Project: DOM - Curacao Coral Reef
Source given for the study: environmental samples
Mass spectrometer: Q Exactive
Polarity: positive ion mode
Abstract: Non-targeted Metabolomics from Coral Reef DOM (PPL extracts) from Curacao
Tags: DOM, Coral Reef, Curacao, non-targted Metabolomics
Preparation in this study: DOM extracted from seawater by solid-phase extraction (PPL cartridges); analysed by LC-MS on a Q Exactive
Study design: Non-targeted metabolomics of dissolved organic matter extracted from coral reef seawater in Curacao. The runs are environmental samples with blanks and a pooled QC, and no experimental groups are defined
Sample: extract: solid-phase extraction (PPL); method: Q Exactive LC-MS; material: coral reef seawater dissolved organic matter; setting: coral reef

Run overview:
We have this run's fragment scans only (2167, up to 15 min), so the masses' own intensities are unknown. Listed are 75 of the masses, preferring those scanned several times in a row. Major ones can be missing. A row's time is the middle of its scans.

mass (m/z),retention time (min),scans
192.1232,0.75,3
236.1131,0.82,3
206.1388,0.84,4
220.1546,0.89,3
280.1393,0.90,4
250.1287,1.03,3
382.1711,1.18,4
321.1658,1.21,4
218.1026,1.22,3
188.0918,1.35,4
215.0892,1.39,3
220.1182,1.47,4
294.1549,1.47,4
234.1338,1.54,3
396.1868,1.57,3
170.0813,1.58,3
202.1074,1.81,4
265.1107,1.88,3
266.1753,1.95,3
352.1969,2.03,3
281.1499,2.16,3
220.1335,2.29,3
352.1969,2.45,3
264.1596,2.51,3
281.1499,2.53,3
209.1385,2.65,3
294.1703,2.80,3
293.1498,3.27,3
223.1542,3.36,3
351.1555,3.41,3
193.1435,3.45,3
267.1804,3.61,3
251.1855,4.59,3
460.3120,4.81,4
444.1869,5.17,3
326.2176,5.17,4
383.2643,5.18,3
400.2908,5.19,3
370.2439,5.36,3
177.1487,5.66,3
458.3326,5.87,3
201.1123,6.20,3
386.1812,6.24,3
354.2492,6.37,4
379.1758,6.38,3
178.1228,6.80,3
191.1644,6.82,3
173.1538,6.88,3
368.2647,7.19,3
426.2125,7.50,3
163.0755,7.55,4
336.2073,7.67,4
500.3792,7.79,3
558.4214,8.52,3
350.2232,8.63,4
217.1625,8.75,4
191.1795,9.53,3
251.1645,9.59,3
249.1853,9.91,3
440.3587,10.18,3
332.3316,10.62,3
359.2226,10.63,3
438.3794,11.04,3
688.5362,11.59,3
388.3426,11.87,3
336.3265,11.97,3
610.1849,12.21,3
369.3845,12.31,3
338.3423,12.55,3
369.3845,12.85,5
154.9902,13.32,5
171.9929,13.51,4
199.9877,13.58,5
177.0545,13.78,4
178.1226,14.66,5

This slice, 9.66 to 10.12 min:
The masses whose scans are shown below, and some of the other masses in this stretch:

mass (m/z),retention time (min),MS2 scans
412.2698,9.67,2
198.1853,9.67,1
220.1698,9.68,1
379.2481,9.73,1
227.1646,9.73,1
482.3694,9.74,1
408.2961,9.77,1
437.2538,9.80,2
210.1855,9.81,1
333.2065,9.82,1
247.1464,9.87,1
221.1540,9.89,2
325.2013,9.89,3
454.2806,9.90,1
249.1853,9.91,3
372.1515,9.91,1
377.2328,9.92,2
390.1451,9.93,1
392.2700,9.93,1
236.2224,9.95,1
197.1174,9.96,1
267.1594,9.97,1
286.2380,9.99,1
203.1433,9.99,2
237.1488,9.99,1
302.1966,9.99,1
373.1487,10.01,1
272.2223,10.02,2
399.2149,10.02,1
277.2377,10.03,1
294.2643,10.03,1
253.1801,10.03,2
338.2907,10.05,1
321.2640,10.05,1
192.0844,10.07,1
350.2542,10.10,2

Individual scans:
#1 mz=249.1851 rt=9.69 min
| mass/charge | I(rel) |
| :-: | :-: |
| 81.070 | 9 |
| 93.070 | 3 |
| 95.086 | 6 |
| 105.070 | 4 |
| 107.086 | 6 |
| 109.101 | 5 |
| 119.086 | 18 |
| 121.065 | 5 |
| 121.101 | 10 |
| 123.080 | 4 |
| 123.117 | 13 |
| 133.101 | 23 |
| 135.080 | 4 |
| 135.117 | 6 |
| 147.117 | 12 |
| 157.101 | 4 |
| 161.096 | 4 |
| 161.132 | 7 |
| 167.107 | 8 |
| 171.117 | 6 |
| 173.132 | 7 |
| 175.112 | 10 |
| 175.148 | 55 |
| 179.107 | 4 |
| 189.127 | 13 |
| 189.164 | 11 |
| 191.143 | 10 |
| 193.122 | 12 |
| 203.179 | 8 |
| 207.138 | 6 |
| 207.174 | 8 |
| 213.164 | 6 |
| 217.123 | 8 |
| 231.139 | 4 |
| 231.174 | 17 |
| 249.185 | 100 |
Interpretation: Ion formula C16H25O2+; adduct and structure open. Estimated probability 1.00.
Peak formulas, by exact mass:
  81.070 C6H9+ (loss of C10H16O2)
  93.070 C7H9+ (loss of C9H16O2)
  95.086 C7H11+ (loss of C9H14O2)
  105.070 C8H9+ (loss of C8H16O2)
  107.086 C8H11+ (loss of C8H14O2)
  109.101 C8H13+ (loss of C8H12O2)
  119.086 C9H11+ (loss of C7H14O2)
  121.065 C8H9O+ (loss of C8H16O)
  121.101 C9H13+ (loss of C7H12O2)
  123.080 C8H11O+ (loss of C8H14O)
  123.117 C9H15+ (loss of C7H10O2)
  133.101 C10H13+ (loss of C6H12O2)
  135.080 C9H11O+ (loss of C7H14O)
  135.117 C10H15+ (loss of C6H10O2)
  147.117 C11H15+ (loss of C5H10O2)
  161.096 C11H13O+ (loss of C5H12O)
  161.132 C12H17+ (loss of C4H8O2)
  167.107 C10H15O2+ (loss of C6H10)
  171.117 C13H15+
  173.132 C13H17+ (loss of C3H8O2)
  175.112 C12H15O+ (loss of C4H10O)
  175.148 C13H19+ (loss of C3H6O2)
  179.107 C11H15O2+ (loss of C5H10)
  189.127 C13H17O+ (loss of C3H8O)
  189.164 C14H21+ (loss of C2H4O2)
  191.143 C13H19O+ (loss of C3H6O)
  193.122 C12H17O2+ (loss of C4H8)
  203.179 C15H23+ (loss of CH2O2)
  207.138 C13H19O2+ (loss of C3H6)
  207.174 C14H23O+ (loss of C2H2O)
  213.164 C16H21+ (loss of 2 H2O)
  231.174 C16H23O+ (loss of H2O)
  249.185 C16H25O2+ precursor

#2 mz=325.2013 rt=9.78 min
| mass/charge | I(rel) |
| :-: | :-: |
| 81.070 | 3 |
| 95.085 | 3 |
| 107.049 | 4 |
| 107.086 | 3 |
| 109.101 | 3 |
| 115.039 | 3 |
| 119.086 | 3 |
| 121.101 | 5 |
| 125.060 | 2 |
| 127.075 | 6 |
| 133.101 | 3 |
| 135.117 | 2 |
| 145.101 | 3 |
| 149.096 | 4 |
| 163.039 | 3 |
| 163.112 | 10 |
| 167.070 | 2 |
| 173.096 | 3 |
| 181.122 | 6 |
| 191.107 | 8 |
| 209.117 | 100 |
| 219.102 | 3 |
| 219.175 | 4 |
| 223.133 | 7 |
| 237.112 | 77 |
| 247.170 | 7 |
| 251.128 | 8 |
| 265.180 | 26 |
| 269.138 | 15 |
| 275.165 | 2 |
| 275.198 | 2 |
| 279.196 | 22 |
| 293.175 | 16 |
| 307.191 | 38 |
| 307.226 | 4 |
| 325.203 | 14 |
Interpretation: Ion formula C18H29O5+; adduct and structure open. Estimated probability 0.97.
Peak formulas, by exact mass:
  107.049 C7H7O+
  121.101 C9H13+
  127.075 C7H11O2+ (loss of C11H18O3)
  149.096 C10H13O+ (loss of C8H16O4)
  163.112 C11H15O+ (loss of C7H14O4)
  181.122 C11H17O2+ (loss of C7H12O3)
  191.107 C12H15O2+ (loss of C6H14O3)
  209.117 C12H17O3+ (loss of C6H12O2)
  219.175 C15H23O+ (loss of C3H6O4)
  223.133 C13H19O3+ (loss of C5H10O2)
  237.112 C13H17O4+ (loss of C5H12O)
  247.170 C16H23O2+ (loss of C2H6O3)
  251.128 C14H19O4+ (loss of C4H10O)
  265.180 C16H25O3+ (loss of C2H4O2)
  269.138 C14H21O5+ (loss of C4H8)
  279.196 C17H27O3+ (loss of CH2O2)
  293.175 C17H25O4+ (loss of CH4O)
  307.191 C18H27O4+ (loss of H2O)
  325.203 C18H29O5+ precursor

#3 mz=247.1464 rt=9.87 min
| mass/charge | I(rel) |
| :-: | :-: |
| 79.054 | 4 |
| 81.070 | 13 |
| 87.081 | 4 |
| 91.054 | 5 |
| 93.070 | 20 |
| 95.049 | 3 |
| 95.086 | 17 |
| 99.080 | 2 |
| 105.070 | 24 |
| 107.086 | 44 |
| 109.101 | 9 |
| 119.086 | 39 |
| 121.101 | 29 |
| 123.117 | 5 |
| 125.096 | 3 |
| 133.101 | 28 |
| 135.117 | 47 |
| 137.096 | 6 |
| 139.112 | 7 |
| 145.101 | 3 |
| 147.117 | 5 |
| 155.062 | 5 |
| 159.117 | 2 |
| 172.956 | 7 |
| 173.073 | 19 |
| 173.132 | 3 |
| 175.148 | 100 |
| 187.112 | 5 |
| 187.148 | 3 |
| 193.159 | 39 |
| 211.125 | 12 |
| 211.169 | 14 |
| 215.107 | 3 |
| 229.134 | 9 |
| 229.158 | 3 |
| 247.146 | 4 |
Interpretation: Best ion formula, uncertain: C13H24ClO2+. Estimated probability 0.81.
Chance of each structure for C13H23ClO2 [M+H]+:
  CC1CC(O)C2(Cl)CC(O)CCC2(C)C1C, p=0.13
  CC1CC(Cl)C2(O)CC(O)CCC2(C)C1C, p=0.08
  something else, p=0.79
Peak formulas, by exact mass:
  79.054 C6H7+
  81.070 C6H9+ (loss of C7H15ClO2)
  91.054 C7H7+
  93.070 C7H9+
  95.086 C7H11+ (loss of C6H13ClO2)
  105.070 C8H9+
  107.086 C8H11+
  109.101 C8H13+ (loss of C5H11ClO2)
  119.086 C9H11+
  121.101 C9H13+
  123.117 C9H15+ (loss of C4H9ClO2)
  133.101 C10H13+
  135.117 C10H15+
  139.112 C9H15O+ (loss of C4H9ClO)
  147.117 C11H15+
  173.073 C9H14ClO+ (loss of C4H10O)
  175.148 C13H19+
  193.159 C13H21O+
  211.125 C13H20Cl+ (loss of 2 H2O)
  211.169 C13H23O2+ (loss of HCl)
  247.146 C13H24ClO2+ precursor

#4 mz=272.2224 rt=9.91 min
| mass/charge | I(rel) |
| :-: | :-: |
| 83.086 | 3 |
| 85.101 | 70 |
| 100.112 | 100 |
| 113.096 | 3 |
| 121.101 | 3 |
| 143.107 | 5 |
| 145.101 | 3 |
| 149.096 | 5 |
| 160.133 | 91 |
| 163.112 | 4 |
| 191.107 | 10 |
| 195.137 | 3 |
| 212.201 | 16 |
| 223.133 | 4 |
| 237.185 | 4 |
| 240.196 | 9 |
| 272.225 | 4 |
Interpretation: Ion formula C15H30NO3+; adduct and structure open. Estimated probability 0.98.
Peak formulas, by exact mass:
  85.101 C6H13+ (loss of C9H17NO3)
  100.112 C6H14N+ (loss of C9H16O3)
  143.107 C8H15O2+ (loss of C7H15NO)
  149.096 C10H13O+
  160.133 C8H18NO2+ (loss of C7H12O)
  212.201 C13H26NO+ (loss of C2H4O2)
  240.196 C14H26NO2+ (loss of CH4O)
  272.225 C15H30NO3+ precursor

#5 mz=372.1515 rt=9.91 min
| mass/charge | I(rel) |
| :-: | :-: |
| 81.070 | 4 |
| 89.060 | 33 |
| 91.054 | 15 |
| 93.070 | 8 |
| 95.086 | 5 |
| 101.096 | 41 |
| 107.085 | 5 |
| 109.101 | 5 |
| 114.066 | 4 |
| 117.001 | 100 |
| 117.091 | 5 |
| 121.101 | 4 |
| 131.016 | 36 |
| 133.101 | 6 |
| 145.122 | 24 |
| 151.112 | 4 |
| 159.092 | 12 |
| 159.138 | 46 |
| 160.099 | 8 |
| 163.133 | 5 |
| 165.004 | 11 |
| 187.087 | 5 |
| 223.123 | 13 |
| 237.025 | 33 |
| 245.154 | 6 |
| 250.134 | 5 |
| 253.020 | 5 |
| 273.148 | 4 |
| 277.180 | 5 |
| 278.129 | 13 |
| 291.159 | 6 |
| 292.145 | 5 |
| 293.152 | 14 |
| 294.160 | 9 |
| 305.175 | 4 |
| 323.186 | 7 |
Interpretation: Small ions: 163.133 C8H19O3+, 159.138 C9H19O2+, 159.092 C10H11N2+, 145.122 C8H17O2+, 133.101 C10H13+, 107.085 C8H11+, 101.096 C6H13O+, 93.070 C7H9+, 91.054 C7H7+, 89.060 C4H9O2+. Often a marker: 89.060 (polyethylene glycol unit); isomers are possible.

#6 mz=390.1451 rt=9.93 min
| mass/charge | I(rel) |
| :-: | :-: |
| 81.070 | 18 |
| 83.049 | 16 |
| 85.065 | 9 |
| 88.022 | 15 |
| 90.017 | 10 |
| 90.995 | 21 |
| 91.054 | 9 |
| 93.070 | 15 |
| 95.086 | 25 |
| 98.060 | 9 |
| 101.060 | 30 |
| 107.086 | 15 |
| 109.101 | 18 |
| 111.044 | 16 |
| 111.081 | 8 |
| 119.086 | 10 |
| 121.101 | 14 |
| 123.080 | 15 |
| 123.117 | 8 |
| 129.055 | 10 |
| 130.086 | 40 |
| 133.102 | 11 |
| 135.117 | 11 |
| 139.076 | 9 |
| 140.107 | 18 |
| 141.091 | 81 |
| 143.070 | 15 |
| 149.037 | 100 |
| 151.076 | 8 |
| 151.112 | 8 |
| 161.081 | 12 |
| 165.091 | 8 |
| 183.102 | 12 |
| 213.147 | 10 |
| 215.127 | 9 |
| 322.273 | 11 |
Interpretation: Small ions: 165.091 C10H13O2+, 161.081 C7H13O4+, 151.112 C10H15O+, 151.076 C9H11O2+, 143.070 C7H11O3+, 141.091 C8H13O2+, 140.107 C8H14NO+, 139.076 C8H11O2+, 135.117 C10H15+, 133.102 C10H13+, 130.086 C6H12NO2+, 129.055 C6H9O3+, 123.117 C9H15+, 123.080 C8H11O+, 121.101 C9H13+, 119.086 C9H11+, 111.081 C7H11O+, 111.044 C6H7O2+, 109.101 C8H13+, 107.086 C8H11+, 101.060 C5H9O2+, 98.060 C5H8NO+, 95.086 C7H11+, 93.070 C7H9+, 91.054 C7H7+, 85.065 C5H9O+, 83.049 C5H7O+, 81.070 C6H9+.

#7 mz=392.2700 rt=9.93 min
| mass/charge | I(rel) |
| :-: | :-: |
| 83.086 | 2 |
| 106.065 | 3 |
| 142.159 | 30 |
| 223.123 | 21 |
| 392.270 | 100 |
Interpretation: C25H34N3O+; most likely C25H33N3O as [M+H]+. No structure assigned. Estimated probability 0.89.
Peak formulas, by exact mass:
  83.086 C6H11+
  106.065 C7H8N+
  142.159 C9H20N+
  223.123 C15H15N2+ (loss of C10H19NO)
  392.270 C25H34N3O+ precursor

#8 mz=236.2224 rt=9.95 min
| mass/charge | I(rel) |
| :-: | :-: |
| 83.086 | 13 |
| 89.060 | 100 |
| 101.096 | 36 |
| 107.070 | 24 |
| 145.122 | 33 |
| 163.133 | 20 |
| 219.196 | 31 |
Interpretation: Likely 1-[2-(2-butoxyethoxy)ethoxy]butane, CCCCOCCOCCOCCCC (C12H26O3, [M+NH4]+). Estimated probability 0.80.
Chance of each structure for C12H26O3 [M+NH4]+:
  1-[2-(2-butoxyethoxy)ethoxy]butane, CCCCOCCOCCOCCCC, p=0.80
  something else, p=0.20
Peak formulas, by exact mass:
  83.086 C6H11+
  101.096 C6H13O+ (piece *CCOCCCC)
  107.070 C4H11O3+ (loss of C8H19N)
  163.133 C8H19O3+ (piece *OCCOCCOCCCC)
  219.196 C12H27O3+ (loss of NH3)

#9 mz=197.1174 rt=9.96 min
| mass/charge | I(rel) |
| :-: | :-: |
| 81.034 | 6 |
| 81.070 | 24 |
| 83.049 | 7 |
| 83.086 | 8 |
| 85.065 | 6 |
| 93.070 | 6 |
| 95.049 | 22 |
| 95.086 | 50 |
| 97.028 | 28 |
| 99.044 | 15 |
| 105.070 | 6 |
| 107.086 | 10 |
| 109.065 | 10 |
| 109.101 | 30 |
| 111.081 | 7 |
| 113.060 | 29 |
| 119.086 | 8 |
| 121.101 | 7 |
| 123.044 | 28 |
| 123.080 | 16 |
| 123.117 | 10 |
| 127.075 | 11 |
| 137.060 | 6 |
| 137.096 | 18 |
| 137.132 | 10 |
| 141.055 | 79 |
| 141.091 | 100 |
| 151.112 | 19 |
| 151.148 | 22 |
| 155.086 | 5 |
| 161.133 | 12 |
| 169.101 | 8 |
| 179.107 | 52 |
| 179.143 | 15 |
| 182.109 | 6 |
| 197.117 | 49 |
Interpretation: Ion formula C11H17O3+; adduct and structure open. Estimated probability 1.00.
Peak formulas, by exact mass:
  81.034 C5H5O+ (loss of C6H12O2)
  81.070 C6H9+ (loss of C5H8O3)
  83.049 C5H7O+ (loss of C6H10O2)
  83.086 C6H11+ (loss of C5H6O3)
  85.065 C5H9O+ (loss of C6H8O2)
  93.070 C7H9+ (loss of C4H8O3)
  95.049 C6H7O+ (loss of C5H10O2)
  95.086 C7H11+ (loss of C4H6O3)
  97.028 C5H5O2+ (loss of C6H12O)
  99.044 C5H7O2+ (loss of C6H10O)
  105.070 C8H9+ (loss of C3H8O3)
  107.086 C8H11+ (loss of C3H6O3)
  109.065 C7H9O+ (loss of C4H8O2)
  109.101 C8H13+ (loss of C3H4O3)
  111.081 C7H11O+ (loss of C4H6O2)
  113.060 C6H9O2+ (loss of C5H8O)
  119.086 C9H11+ (loss of C2H6O3)
  121.101 C9H13+ (loss of C2H4O3)
  123.044 C7H7O2+ (loss of C4H10O)
  123.080 C8H11O+ (loss of C3H6O2)
  123.117 C9H15+ (loss of C2H2O3)
  127.075 C7H11O2+ (loss of C4H6O)
  137.060 C8H9O2+ (loss of C3H8O)
  137.096 C9H13O+ (loss of C2H4O2)
  141.055 C7H9O3+ (loss of C4H8)
  141.091 C8H13O2+ (loss of C3H4O)
  151.112 C10H15O+ (loss of CH2O2)
  179.107 C11H15O2+ (loss of H2O)
  197.117 C11H17O3+ precursor

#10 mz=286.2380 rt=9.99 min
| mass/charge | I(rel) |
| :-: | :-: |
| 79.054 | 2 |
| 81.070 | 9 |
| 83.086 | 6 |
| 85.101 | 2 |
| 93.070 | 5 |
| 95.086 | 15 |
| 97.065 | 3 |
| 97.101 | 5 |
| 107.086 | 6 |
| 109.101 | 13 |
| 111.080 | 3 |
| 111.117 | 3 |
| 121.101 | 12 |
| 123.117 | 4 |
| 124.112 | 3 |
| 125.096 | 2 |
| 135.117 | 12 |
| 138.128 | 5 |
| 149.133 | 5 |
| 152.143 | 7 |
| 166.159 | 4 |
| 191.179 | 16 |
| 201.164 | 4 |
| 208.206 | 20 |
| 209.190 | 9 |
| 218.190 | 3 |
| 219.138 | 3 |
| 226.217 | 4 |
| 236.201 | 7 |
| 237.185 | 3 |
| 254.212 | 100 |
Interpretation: C16H32NO3+; most likely C16H31NO3 as [M+H]+. No structure assigned. Estimated probability 0.99.
Peak formulas, by exact mass:
  81.070 C6H9+
  83.086 C6H11+
  93.070 C7H9+
  95.086 C7H11+ (loss of C9H21NO3)
  97.101 C7H13+ (loss of C9H19NO3)
  107.086 C8H11+
  109.101 C8H13+ (loss of C8H19NO3)
  121.101 C9H13+
  135.117 C10H15+
  138.128 C9H16N+ (loss of C7H16O3)
  149.133 C11H17+
  152.143 C10H18N+ (loss of C6H14O3)
  191.179 C14H23+
  201.164 C15H21+
  208.206 C14H26N+ (loss of C2H6O3)
  209.190 C14H25O+ (loss of C2H7NO2)
  226.217 C14H28NO+ (loss of C2H4O2)
  236.201 C15H26NO+
  254.212 C15H28NO2+ (loss of CH4O)

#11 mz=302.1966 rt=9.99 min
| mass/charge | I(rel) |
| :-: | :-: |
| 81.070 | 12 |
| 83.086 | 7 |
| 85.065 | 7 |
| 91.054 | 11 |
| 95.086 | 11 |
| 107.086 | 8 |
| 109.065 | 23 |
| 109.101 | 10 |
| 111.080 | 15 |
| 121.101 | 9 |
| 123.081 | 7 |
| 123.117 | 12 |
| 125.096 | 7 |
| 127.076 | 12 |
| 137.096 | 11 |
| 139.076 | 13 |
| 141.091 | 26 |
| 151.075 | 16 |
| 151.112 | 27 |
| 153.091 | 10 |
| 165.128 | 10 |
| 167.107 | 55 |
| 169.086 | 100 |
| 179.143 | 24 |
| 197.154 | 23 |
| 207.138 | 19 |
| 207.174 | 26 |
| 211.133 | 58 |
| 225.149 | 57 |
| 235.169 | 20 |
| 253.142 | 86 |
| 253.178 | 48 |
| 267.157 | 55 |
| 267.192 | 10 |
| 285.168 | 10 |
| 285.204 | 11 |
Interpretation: C15H28NO5+; most likely C15H24O5 as [M+NH4]+. No structure assigned. Estimated probability 0.96.
Peak formulas, by exact mass:
  81.070 C6H9+
  83.086 C6H11+
  85.065 C5H9O+
  91.054 C7H7+
  95.086 C7H11+
  107.086 C8H11+ (loss of C7H17NO5)
  109.065 C7H9O+ (loss of C8H19NO4)
  109.101 C8H13+ (loss of C7H15NO5)
  111.080 C7H11O+ (loss of C8H17NO4)
  121.101 C9H13+ (loss of C6H15NO5)
  123.081 C8H11O+ (loss of C7H17NO4)
  123.117 C9H15+ (loss of C6H13NO5)
  125.096 C8H13O+ (loss of C7H15NO4)
  127.076 C7H11O2+ (loss of C8H17NO3)
  137.096 C9H13O+ (loss of C6H15NO4)
  139.076 C8H11O2+ (loss of C7H17NO3)
  141.091 C8H13O2+ (loss of C7H15NO3)
  151.075 C9H11O2+
  151.112 C10H15O+ (loss of C5H13NO4)
  153.091 C9H13O2+ (loss of C6H15NO3)
  165.128 C11H17O+ (loss of C4H11NO4)
  167.107 C10H15O2+ (loss of C5H13NO3)
  169.086 C9H13O3+ (loss of C6H15NO2)
  179.143 C12H19O+ (loss of C3H9NO4)
  197.154 C12H21O2+ (loss of C3H7NO3)
  207.138 C13H19O2+
  207.174 C14H23O+ (loss of CH5NO4)
  211.133 C12H19O3+ (loss of C3H9NO2)
  225.149 C13H21O3+ (loss of C2H7NO2)

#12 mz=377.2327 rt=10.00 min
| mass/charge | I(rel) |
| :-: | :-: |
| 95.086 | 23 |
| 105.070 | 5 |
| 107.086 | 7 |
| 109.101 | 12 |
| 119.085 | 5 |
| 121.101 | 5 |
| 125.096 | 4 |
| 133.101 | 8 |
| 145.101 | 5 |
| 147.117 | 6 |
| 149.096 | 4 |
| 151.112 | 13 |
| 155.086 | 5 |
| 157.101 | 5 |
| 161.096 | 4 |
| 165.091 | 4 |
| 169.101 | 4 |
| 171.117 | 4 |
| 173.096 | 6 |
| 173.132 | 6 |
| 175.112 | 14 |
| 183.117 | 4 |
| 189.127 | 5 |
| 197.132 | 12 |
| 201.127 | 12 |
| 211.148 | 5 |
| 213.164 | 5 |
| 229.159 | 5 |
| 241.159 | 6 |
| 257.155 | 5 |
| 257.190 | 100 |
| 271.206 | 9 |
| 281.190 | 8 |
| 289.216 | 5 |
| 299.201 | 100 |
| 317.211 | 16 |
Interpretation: C22H33O5+; most likely C22H32O5 as [M+H]+. No structure assigned. Estimated probability 0.85.
Peak formulas, by exact mass:
  95.086 C7H11+
  105.070 C8H9+
  107.086 C8H11+
  109.101 C8H13+
  119.085 C9H11+
  121.101 C9H13+
  133.101 C10H13+
  145.101 C11H13+
  147.117 C11H15+
  151.112 C10H15O+
  155.086 C12H11+
  157.101 C12H13+
  161.096 C11H13O+
  169.101 C13H13+
  173.096 C12H13O+
  173.132 C13H17+
  175.112 C12H15O+
  183.117 C14H15+ (loss of C8H18O5)
  189.127 C13H17O+ (loss of C9H16O4)
  197.132 C15H17+ (loss of C7H16O5)
  201.127 C14H17O+ (loss of C8H16O4)
  211.148 C16H19+ (loss of C6H14O5)
  213.164 C16H21+ (loss of C6H12O5)
  229.159 C16H21O+ (loss of C6H12O4)
  241.159 C17H21O+ (loss of C5H12O4)
  257.190 C18H25O+ (loss of C4H8O4)
  271.206 C19H27O+ (loss of C3H6O4)
  281.190 C20H25O+
  289.216 C19H29O2+ (loss of C3H4O3)
  299.201 C20H27O2+ (loss of C2H6O3)
  317.211 C20H29O3+ (loss of C2H4O2)

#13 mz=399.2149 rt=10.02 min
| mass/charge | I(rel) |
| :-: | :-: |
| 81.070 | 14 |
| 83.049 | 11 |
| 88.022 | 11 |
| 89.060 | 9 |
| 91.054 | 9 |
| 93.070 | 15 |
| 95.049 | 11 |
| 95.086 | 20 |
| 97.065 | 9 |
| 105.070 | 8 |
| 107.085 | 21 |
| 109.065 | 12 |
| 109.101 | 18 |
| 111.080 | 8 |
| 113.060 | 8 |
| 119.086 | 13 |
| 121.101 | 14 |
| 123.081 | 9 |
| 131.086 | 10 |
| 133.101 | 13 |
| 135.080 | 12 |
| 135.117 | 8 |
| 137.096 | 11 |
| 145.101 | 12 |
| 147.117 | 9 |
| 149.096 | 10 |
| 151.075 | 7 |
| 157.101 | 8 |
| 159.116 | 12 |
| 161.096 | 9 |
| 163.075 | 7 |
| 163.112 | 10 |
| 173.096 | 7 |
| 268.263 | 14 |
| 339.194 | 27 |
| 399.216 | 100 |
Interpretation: C22H32NaO5+; most likely C22H32O5 as [M+Na]+. No structure assigned. Estimated probability 0.97.
Peak formulas, by exact mass:
  81.070 C6H9+
  83.049 C5H7O+
  91.054 C7H7+
  93.070 C7H9+
  95.049 C6H7O+
  95.086 C7H11+
  97.065 C6H9O+
  105.070 C8H9+
  107.085 C8H11+
  109.065 C7H9O+
  109.101 C8H13+
  111.080 C7H11O+
  113.060 C6H9O2+
  119.086 C9H11+
  121.101 C9H13+
  123.081 C8H11O+
  131.086 C10H11+
  133.101 C10H13+
  135.080 C9H11O+
  135.117 C10H15+
  137.096 C9H13O+
  145.101 C11H13+
  147.117 C11H15+
  149.096 C10H13O+
  151.075 C9H11O2+
  157.101 C12H13+
  159.116 C12H15+
  161.096 C11H13O+
  163.075 C10H11O2+
  163.112 C11H15O+
  173.096 C12H13O+
  399.216 C22H32NaO5+ precursor

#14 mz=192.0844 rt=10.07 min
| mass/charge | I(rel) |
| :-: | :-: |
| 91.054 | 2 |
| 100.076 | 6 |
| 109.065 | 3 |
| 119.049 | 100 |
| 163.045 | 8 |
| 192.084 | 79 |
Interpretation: Best ion formula, uncertain: C11H14NS+. This spectrum alone may not be enough to confirm it.

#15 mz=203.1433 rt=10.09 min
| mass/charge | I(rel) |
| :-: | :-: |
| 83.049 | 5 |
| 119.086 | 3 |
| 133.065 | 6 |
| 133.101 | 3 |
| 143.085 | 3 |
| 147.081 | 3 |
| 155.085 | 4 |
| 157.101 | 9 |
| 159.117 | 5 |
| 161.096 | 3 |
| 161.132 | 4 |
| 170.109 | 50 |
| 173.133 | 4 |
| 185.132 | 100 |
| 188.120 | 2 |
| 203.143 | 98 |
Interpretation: Ion formula C14H19O+; adduct and structure open. Estimated probability 1.00.
Peak formulas, by exact mass:
  83.049 C5H7O+ (loss of C9H12)
  133.065 C9H9O+ (loss of C5H10)
  157.101 C12H13+ (loss of C2H6O)
  159.117 C12H15+ (loss of C2H4O)
  170.109 C13H14+•
  173.133 C13H17+ (loss of CH2O)
  185.132 C14H17+ (loss of H2O)
  203.143 C14H19O+ precursor

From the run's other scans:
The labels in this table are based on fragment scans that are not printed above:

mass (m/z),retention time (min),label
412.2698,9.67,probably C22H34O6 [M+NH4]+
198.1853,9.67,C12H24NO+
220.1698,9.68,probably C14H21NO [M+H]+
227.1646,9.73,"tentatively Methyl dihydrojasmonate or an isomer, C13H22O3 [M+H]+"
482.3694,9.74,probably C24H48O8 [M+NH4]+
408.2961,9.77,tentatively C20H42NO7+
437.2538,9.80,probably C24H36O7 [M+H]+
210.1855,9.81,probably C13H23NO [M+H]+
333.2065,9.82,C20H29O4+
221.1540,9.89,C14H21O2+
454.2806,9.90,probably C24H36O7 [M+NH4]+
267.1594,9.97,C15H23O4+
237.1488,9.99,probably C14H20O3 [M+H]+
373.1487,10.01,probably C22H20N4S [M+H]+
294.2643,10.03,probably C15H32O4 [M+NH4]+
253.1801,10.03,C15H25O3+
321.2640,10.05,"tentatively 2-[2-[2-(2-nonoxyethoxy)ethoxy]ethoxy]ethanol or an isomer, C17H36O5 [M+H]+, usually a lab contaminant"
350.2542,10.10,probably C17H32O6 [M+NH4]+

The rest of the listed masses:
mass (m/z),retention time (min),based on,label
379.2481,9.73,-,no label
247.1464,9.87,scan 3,tentatively C13H24ClO2+
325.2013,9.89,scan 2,C18H29O5+
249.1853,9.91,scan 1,C16H25O2+
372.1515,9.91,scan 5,no label
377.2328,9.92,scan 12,probably C22H32O5 [M+H]+
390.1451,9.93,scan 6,no label
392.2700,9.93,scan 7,probably C25H33N3O [M+H]+
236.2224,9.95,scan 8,"likely 1-[2-(2-butoxyethoxy)ethoxy]butane, C12H26O3 [M+NH4]+, usually a lab contaminant"
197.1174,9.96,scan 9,C11H17O3+
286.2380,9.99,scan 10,probably C16H31NO3 [M+H]+
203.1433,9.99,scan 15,C14H19O+
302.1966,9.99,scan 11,probably C15H24O5 [M+NH4]+
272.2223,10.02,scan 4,C15H30NO3+
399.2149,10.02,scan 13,probably C22H32O5 [M+Na]+
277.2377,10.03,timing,probably [M+H]+ of the molecule that gives 294.2643 (C15H32O4)
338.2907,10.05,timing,"probably [M+NH4]+ of the molecule that gives 321.2640 (C17H36O5), usually a lab contaminant"
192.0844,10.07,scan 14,tentatively C11H14NS+

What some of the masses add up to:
- At 10.03 min, 2 masses probably come from one molecule, C15H32O4: 294.2643 [M+NH4]+ and 277.2377 [M+H]+.
- At 10.05 min, 2 masses probably come from one molecule, tentatively 2-[2-[2-(2-nonoxyethoxy)ethoxy]ethoxy]ethanol or an isomer (C17H36O5), usually a lab contaminant: 321.2640 [M+H]+ and 338.2907 [M+NH4]+.